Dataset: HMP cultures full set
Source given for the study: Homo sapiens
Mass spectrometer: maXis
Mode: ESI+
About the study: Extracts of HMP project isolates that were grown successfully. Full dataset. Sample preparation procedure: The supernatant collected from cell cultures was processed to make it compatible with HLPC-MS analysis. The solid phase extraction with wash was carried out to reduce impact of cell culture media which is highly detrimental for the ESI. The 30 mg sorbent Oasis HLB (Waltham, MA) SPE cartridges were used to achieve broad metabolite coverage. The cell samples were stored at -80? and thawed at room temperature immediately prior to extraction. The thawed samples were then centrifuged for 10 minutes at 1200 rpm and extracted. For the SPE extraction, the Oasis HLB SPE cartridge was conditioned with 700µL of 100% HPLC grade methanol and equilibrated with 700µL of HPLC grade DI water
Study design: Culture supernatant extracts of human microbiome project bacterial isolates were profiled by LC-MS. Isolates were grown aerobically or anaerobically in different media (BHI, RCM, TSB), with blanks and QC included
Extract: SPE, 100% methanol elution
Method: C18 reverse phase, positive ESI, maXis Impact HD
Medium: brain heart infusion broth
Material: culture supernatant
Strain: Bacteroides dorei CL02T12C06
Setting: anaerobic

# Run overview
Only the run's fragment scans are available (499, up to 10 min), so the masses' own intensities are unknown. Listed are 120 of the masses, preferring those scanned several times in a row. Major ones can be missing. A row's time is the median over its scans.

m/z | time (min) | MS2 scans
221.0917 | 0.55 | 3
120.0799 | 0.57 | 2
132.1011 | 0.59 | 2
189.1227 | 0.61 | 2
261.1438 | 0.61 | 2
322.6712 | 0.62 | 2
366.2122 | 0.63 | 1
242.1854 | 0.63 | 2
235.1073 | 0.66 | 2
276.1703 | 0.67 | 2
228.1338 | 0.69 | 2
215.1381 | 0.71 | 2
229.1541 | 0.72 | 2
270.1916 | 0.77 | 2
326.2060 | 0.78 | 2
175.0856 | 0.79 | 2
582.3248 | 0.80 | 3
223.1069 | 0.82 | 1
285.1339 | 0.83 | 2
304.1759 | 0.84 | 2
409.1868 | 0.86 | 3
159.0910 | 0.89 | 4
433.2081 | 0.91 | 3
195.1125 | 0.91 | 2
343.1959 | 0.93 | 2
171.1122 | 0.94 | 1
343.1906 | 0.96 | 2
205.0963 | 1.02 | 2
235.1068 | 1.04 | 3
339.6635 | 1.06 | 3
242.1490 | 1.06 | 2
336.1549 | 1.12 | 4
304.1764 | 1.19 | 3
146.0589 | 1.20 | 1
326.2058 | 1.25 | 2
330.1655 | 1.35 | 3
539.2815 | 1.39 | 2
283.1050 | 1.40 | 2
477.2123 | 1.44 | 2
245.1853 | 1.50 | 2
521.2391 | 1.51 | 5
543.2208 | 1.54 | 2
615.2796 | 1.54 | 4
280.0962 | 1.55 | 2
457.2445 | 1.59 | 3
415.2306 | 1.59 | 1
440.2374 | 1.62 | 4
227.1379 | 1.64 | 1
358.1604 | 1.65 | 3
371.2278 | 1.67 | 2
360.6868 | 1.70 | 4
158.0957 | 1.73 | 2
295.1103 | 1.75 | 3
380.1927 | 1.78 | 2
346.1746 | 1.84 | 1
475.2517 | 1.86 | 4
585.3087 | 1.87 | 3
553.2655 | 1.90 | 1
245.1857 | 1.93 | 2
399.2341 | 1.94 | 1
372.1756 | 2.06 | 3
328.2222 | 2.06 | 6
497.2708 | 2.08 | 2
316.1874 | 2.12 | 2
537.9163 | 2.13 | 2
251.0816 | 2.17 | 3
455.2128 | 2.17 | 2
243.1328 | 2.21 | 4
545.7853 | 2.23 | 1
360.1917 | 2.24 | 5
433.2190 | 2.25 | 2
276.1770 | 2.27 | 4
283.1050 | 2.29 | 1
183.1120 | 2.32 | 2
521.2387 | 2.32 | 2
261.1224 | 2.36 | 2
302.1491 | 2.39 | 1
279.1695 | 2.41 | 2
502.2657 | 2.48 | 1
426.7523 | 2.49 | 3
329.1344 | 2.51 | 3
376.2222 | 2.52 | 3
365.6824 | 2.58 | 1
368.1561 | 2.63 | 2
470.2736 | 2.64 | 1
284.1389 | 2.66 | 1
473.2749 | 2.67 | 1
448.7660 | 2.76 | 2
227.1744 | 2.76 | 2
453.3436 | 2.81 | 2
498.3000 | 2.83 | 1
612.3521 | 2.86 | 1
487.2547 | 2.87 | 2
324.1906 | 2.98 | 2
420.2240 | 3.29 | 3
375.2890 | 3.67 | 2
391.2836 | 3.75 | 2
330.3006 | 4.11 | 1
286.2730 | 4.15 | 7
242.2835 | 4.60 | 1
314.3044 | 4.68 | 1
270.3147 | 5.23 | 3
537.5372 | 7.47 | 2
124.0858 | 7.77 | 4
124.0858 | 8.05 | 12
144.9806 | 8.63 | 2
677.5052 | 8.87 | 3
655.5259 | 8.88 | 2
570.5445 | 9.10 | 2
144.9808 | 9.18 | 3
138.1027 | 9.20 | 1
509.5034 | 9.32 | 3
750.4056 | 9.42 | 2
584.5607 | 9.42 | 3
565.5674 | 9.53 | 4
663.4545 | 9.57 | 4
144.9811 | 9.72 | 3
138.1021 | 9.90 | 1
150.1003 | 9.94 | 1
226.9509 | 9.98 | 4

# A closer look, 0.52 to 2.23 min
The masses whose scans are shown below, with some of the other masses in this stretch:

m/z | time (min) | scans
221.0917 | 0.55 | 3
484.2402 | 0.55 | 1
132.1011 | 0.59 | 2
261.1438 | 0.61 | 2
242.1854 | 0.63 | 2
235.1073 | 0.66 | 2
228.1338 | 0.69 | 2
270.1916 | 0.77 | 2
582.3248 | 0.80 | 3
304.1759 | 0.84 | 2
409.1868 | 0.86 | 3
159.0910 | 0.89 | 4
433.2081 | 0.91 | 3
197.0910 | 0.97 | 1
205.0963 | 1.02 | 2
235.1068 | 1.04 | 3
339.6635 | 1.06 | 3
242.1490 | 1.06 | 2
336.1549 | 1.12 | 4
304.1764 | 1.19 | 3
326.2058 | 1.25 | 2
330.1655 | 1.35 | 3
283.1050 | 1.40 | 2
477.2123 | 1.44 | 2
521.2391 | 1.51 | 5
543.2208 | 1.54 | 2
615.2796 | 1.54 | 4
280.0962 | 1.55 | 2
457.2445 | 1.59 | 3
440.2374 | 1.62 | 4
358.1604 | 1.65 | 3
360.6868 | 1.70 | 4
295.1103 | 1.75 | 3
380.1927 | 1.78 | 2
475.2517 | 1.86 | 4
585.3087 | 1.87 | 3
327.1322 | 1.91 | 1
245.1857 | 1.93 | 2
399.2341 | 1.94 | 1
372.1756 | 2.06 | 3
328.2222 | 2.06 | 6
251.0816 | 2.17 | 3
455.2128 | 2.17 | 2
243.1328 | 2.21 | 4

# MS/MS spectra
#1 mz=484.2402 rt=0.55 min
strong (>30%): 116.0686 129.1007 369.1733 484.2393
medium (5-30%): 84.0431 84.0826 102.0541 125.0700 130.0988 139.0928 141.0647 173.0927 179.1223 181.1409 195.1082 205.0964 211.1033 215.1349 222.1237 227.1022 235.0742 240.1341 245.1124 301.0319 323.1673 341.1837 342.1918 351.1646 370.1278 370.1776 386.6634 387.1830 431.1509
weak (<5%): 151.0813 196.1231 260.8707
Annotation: Low-mass fragments fit 102.0541 C4H8NO2+. No confident formula. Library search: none.

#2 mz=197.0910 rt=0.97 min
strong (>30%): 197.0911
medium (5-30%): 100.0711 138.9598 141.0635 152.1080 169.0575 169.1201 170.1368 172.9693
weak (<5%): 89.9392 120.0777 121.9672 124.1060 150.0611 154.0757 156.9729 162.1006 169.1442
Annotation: Ion formula probably C9H13N2O3+. Possibly formed in the source.

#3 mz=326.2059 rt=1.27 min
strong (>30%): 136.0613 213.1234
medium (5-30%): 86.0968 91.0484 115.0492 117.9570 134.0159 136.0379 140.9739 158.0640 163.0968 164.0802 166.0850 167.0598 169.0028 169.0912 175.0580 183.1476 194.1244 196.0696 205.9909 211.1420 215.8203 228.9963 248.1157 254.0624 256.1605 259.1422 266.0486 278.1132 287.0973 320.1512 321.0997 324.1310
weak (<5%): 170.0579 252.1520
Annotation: Ion formula probably C16H28N3O4+.
Possible structures for C16H27N3O4 [M+H]+ (probability):
Ile-Pro-Pro, CCC(C)C(N)C(=O)N1CCCC1C(=O)N1CCCC1C(=O)O: 0.38
Leu-Pro-Pro, CC(C)CC(N)C(=O)N1CCCC1C(=O)N1CCCC1C(=O)O: 0.12
none of these: 0.50
Fragment ions:
m/z 86.0968 C5H12N+
m/z 115.0492 C4H7N2O2+
m/z 136.0379 C7H6NO2+
m/z 163.0968 C7H15O4+
m/z 164.0802 C8H10N3O+
m/z 166.0850 C9H12NO2+
m/z 167.0598 C11H7N2+
m/z 183.1476 C10H19N2O+
m/z 196.0696 C8H10N3O3+
m/z 211.1420 C11H19N2O2+
m/z 213.1234 C10H17N2O3+
m/z 259.1422 C15H19N2O2+

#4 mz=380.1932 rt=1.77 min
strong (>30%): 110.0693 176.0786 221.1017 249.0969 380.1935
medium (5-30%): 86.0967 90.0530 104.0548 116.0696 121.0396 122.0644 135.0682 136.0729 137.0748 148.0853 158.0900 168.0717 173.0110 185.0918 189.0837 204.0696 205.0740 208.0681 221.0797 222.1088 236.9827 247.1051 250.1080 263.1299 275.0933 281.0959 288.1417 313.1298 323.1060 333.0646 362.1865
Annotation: C17H26N5O5+; most likely C17H25N5O5 as [M+H]+. No structure assigned.
Possible structures (probability):
CCC(C)C(NC(=O)C(Cc1cnc[nH]1)NC(=O)C1CCC(=O)N1)C(=O)O as [M+H]+ (in silico): 0.05
CCC(C)C(NC(=O)C(Cc1cnc[nH]1)NC(=O)C(N)CCC(=O)O)C(=O)O as [M+H-H2O]+: 0.04
CC(C)CC(NC(=O)C(Cc1cnc[nH]1)NC(=O)C1CCC(=O)N1)C(=O)O as [M+H]+ (in silico): 0.04
none of these: 0.87
Fragment ions:
m/z 86.0967 C5H12N+
m/z 116.0696 C5H10NO2+
m/z 121.0396 C6H5N2O+
m/z 135.0682 C8H9NO+•
m/z 148.0853 C8H10N3+
m/z 185.0918 C8H13N2O3+
m/z 205.0740 C14H9N2+
m/z 221.0797 C12H13O4+
m/z 221.1017 C10H13N4O2+
m/z 222.1088 C7H16N3O5+
m/z 249.0969 C11H13N4O3+
m/z 263.1299 C16H15N4+
m/z 288.1417 C11H20N4O5+•
m/z 313.1298 C16H17N4O3+
m/z 380.1935 C17H26N5O5+ (precursor)

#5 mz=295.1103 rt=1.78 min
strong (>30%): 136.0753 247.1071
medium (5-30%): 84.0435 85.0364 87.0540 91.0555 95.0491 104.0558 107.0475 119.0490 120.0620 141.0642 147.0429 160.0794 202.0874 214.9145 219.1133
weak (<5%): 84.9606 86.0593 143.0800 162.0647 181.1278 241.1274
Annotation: Ion formula probably C14H19N2O3S+.
Possible structures for C14H18N2O3S [M+H]+ (probability):
CSCCC1NC(=O)C(Cc2ccc(O)cc2)NC1=O: 0.20
COc1cccc(C2NC(=O)C(CCSC)NC2=O)c1: 0.09
none of these: 0.71
Fragment ions:
m/z 84.0435 C4H6NO+
m/z 86.0593 C4H8NO+
m/z 87.0540 C3H7N2O+
m/z 95.0491 C6H7O+
m/z 119.0490 C8H7O+
m/z 136.0753 C8H10NO+
m/z 141.0642 C6H9N2O2+
m/z 143.0800 C6H11N2O2+
m/z 147.0429 C9H7O2+
m/z 160.0794 C7H14NOS+
m/z 219.1133 C12H15N2O2+ (C2H4OS lost)
m/z 247.1071 C13H15N2O3+ (CH4S lost)

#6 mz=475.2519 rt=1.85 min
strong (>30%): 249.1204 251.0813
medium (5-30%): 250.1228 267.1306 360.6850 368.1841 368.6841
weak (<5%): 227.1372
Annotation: Composition C22H36N4NaO6+; not identified further. This scan alone may not settle the call.
Fragment ions:
m/z 368.1841 C20H27NNaO4+

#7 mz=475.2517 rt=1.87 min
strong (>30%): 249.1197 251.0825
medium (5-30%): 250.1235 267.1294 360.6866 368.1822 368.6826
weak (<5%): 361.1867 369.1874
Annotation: Composition C22H36N4NaO6+; not identified further. This scan alone may not settle the call.

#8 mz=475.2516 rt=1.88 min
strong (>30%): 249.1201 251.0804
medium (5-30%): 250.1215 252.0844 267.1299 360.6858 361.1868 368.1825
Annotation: Composition C22H36N4NaO6+; not identified further. This scan alone may not settle the call.
Fragment ions:
m/z 251.0804 C15H11N2O2+

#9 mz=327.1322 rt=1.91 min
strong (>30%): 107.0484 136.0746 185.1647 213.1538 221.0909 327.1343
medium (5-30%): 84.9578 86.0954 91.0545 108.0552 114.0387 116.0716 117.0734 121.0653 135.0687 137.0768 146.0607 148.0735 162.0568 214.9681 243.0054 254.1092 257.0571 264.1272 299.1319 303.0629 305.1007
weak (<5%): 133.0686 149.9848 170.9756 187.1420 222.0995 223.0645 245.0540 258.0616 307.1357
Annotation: Likely O=C1NC(Cc2ccc(O)cc2)C(=O)NC1Cc1ccc(O)cc1 or a close isomer (C18H18N2O4, [M+H]+).
Fragment ions:
m/z 86.0954 C5H12N+
m/z 91.0545 C7H7+
m/z 107.0484 C7H7O+
m/z 121.0653 C8H9O+
m/z 136.0746 C8H10NO+
m/z 146.0607 C9H8NO+
m/z 221.0909 C11H13N2O3+
m/z 245.0540 C12H9N2O4+ (C6H10 lost)
m/z 327.1343 C18H19N2O4+ (precursor)

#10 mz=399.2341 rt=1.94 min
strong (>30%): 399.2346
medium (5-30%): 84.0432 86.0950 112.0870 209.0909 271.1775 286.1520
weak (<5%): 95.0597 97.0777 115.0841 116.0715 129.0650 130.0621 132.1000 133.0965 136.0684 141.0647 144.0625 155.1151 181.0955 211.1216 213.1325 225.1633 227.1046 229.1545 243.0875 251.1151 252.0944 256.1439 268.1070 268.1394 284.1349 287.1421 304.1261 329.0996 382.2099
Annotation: C17H31N6O5+; most likely C17H30N6O5 as [M+H]+. No structure assigned. This scan alone may not settle the call.
Fragment ions:
m/z 84.0432 C4H6NO+
m/z 86.0950 C5H12N+
m/z 95.0597 C5H7N2+
m/z 112.0870 C5H10N3+
m/z 116.0715 C5H10NO2+
m/z 129.0650 C5H9N2O2+
m/z 133.0965 C5H13N2O2+
m/z 141.0647 C6H9N2O2+
m/z 209.0909 C10H13N2O3+
m/z 211.1216 C14H15N2+
m/z 213.1325 C9H17N4O2+
m/z 229.1545 C11H21N2O3+
m/z 252.0944 C9H12N6O3+•
m/z 256.1439 C15H18N3O+
m/z 268.1394 C11H18N5O3+
m/z 284.1349 C11H18N5O4+
m/z 382.2099 C17H28N5O5+ (NH3 lost)
m/z 399.2346 C17H31N6O5+ (precursor)

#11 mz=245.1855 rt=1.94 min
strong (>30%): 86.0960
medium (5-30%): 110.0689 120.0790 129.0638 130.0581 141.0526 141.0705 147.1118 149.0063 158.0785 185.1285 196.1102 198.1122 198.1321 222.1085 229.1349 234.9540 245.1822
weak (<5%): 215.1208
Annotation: C12H25N2O3+; most likely C12H24N2O3 as [M+H]+. No structure assigned.
Fragment ions:
m/z 86.0960 C5H12N+
m/z 147.1118 C6H15N2O2+ (C6H10O lost)
m/z 185.1285 C9H17N2O2+ (C3H8O lost)

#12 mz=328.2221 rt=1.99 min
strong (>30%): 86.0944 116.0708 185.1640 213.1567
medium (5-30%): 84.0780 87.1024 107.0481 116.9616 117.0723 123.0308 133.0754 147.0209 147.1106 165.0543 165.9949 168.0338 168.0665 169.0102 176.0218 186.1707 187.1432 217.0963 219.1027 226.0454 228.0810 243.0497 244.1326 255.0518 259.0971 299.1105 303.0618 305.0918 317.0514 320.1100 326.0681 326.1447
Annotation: C16H30N3O4+; most likely C16H29N3O4 as [M+H]+. No structure assigned. Much of the strong signal is not assigned to this ion.

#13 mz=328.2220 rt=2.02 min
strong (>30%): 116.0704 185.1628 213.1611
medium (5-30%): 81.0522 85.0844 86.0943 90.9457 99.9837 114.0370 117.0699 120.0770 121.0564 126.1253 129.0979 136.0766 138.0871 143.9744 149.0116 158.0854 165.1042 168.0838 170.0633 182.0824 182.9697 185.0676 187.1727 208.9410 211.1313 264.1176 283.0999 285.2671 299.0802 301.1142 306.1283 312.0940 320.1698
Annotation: Ion formula probably C16H30N3O4+.

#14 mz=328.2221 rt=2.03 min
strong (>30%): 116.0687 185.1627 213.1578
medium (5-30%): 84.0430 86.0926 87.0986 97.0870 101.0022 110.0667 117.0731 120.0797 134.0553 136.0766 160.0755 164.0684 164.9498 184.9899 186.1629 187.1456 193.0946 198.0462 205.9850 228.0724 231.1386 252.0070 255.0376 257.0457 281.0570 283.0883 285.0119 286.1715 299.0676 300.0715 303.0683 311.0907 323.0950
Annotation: Composition C16H30N3O4+; not identified further. This scan alone may not settle the call. Much of the strong signal is not assigned to this ion.

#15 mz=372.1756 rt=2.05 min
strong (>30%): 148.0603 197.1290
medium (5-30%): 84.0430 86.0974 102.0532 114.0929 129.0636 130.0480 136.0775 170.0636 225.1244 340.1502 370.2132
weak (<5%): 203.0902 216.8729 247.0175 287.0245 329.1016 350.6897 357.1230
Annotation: C16H26N3O7+; most likely C16H25N3O7 as [M+H]+. No structure assigned. This scan alone may not settle the call.
Fragment ions:
m/z 84.0430 C4H6NO+
m/z 86.0974 C5H12N+
m/z 148.0603 C5H10NO4+
m/z 197.1290 C10H17N2O2+
m/z 203.0902 C9H15O5+
m/z 225.1244 C11H17N2O3+
m/z 340.1502 C15H22N3O6+ (CH4O lost)

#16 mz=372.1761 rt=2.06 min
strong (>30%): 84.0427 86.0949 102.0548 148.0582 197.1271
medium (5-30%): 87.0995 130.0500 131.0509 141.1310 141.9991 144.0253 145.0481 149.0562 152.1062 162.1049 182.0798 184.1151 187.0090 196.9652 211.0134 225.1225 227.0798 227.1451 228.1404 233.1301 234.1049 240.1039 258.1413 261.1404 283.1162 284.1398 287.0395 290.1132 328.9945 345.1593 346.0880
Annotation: Ion formula probably C16H26N3O7+.
Fragment ions:
m/z 86.0949 C5H12N+
m/z 102.0548 C4H8NO2+
m/z 130.0500 C5H8NO3+
m/z 149.0562 C4H9N2O4+
m/z 152.1062 C9H14NO+
m/z 182.0798 C9H12NO3+
m/z 197.1271 C10H17N2O2+
m/z 225.1225 C11H17N2O3+
m/z 227.0798 C13H11N2O2+
m/z 283.1162 C14H19O6+ (C2H7N3O lost)
m/z 290.1132 C14H16N3O4+

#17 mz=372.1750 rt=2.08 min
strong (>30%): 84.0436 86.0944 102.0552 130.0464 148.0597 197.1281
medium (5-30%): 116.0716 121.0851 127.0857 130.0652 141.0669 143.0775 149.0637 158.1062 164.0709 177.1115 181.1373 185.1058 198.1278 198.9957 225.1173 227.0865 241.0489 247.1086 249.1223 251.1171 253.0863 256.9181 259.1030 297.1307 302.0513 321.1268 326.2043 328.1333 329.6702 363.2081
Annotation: Ion formula probably C16H26N3O7+. This scan alone may not settle the call.
Fragment ions:
m/z 84.0436 C4H6NO+
m/z 102.0552 C4H8NO2+
m/z 121.0851 C5H13O3+
m/z 127.0857 C6H11N2O+
m/z 130.0652 C9H8N+
m/z 148.0597 C5H10NO4+
m/z 164.0709 C9H10NO2+
m/z 177.1115 C8H17O4+
m/z 185.1058 C12H13N2+
m/z 197.1281 C10H17N2O2+
m/z 198.1278 C14H16N+
m/z 227.0865 C6H15N2O7+
m/z 247.1086 C13H15N2O3+
m/z 249.1223 C13H17N2O3+

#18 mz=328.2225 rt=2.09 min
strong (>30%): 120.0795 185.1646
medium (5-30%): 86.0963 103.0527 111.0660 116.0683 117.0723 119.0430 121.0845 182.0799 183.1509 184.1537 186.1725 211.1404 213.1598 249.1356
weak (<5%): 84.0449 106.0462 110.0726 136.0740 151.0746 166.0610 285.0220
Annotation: C16H30N3O4+; most likely C16H29N3O4 as [M+H]+. No structure assigned. This scan alone may not settle the call.
Possible structures for C16H29N3O4 [M+H]+ (probability):
Leu-Val-Pro, CC(C)CC(N)C(=O)NC(C(=O)N1CCCC1C(=O)O)C(C)C: 0.06
Ile-Val-Pro, CCC(C)C(N)C(=O)NC(C(=O)N1CCCC1C(=O)O)C(C)C: 0.05
Val-Leu-Pro, CC(C)CC(NC(=O)C(N)C(C)C)C(=O)N1CCCC1C(=O)O: 0.04
Val-Ile-Pro, CCC(C)C(NC(=O)C(N)C(C)C)C(=O)N1CCCC1C(=O)O: 0.04
none of these: 0.81
Fragment ions:
m/z 84.0449 C4H6NO+
m/z 86.0963 C5H12N+
m/z 103.0527 C8H7+
m/z 120.0795 C8H10N+
m/z 151.0746 C9H11O2+
m/z 166.0610 C7H8N3O2+
m/z 182.0799 C9H12NO3+
m/z 185.1646 C10H21N2O+
m/z 213.1598 C11H21N2O2+

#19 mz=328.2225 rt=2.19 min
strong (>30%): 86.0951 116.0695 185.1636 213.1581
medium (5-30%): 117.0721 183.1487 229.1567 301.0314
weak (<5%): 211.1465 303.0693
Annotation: C16H30N3O4+; most likely C16H29N3O4 as [M+H]+. No structure assigned.
Possible structures for C16H29N3O4 [M+H]+ (probability):
Val-Leu-Pro, CC(C)CC(NC(=O)C(N)C(C)C)C(=O)N1CCCC1C(=O)O: 0.29
Val-Ile-Pro, CCC(C)C(NC(=O)C(N)C(C)C)C(=O)N1CCCC1C(=O)O: 0.14
Ile-Val-Pro, CCC(C)C(N)C(=O)NC(C(=O)N1CCCC1C(=O)O)C(C)C: 0.06
Leu-Val-Pro, CC(C)CC(N)C(=O)NC(C(=O)N1CCCC1C(=O)O)C(C)C: 0.05
none of these: 0.46
Fragment ions:
m/z 86.0951 C5H12N+
m/z 116.0695 C5H10NO2+
m/z 183.1487 C10H19N2O+
m/z 185.1636 C10H21N2O+
m/z 213.1581 C11H21N2O2+

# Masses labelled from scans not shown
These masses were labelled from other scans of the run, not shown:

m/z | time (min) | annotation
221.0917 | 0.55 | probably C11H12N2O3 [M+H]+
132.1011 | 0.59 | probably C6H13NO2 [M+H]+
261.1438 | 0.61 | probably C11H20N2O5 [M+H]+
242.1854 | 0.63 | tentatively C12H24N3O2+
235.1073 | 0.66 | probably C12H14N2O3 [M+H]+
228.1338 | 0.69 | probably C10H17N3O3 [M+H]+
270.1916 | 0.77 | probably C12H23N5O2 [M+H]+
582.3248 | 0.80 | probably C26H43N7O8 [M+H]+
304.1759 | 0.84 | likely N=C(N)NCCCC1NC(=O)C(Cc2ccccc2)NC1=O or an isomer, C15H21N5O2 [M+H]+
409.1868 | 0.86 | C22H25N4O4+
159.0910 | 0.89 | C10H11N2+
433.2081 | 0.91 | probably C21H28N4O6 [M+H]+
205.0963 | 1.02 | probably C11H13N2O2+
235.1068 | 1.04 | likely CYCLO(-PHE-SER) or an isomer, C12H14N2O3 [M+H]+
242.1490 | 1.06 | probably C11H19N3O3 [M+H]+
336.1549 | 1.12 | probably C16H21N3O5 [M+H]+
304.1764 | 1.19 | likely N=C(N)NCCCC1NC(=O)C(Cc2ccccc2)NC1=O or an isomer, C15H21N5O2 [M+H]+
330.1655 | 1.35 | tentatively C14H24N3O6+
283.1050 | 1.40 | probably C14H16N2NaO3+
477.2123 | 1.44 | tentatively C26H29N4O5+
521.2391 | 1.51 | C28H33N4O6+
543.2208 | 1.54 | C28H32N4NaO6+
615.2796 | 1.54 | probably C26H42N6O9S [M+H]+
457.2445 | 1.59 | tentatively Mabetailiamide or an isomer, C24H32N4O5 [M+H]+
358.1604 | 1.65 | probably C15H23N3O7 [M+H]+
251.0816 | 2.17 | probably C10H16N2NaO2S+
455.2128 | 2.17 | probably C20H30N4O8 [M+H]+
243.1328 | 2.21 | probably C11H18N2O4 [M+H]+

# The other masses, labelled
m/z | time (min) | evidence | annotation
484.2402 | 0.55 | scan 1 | unknown
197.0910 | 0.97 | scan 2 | tentatively C9H13N2O3+
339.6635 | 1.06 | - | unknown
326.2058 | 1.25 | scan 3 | tentatively C16H28N3O4+
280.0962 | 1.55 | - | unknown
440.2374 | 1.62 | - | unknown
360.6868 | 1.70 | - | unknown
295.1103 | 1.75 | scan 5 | tentatively C14H19N2O3S+
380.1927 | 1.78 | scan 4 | probably C17H25N5O5 [M+H]+
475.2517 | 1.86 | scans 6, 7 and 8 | probably C22H36N4NaO6+
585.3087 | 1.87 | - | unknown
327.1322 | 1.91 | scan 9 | likely O=C1NC(Cc2ccc(O)cc2)C(=O)NC1Cc1ccc(O)cc1 or an isomer, C18H18N2O4 [M+H]+
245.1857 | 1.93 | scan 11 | probably C12H24N2O3 [M+H]+
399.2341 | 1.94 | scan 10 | probably C17H30N6O5 [M+H]+
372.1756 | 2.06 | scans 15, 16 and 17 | probably C16H25N3O7 [M+H]+
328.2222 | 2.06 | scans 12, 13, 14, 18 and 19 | probably C16H29N3O4 [M+H]+ (the spectrum may be mixed)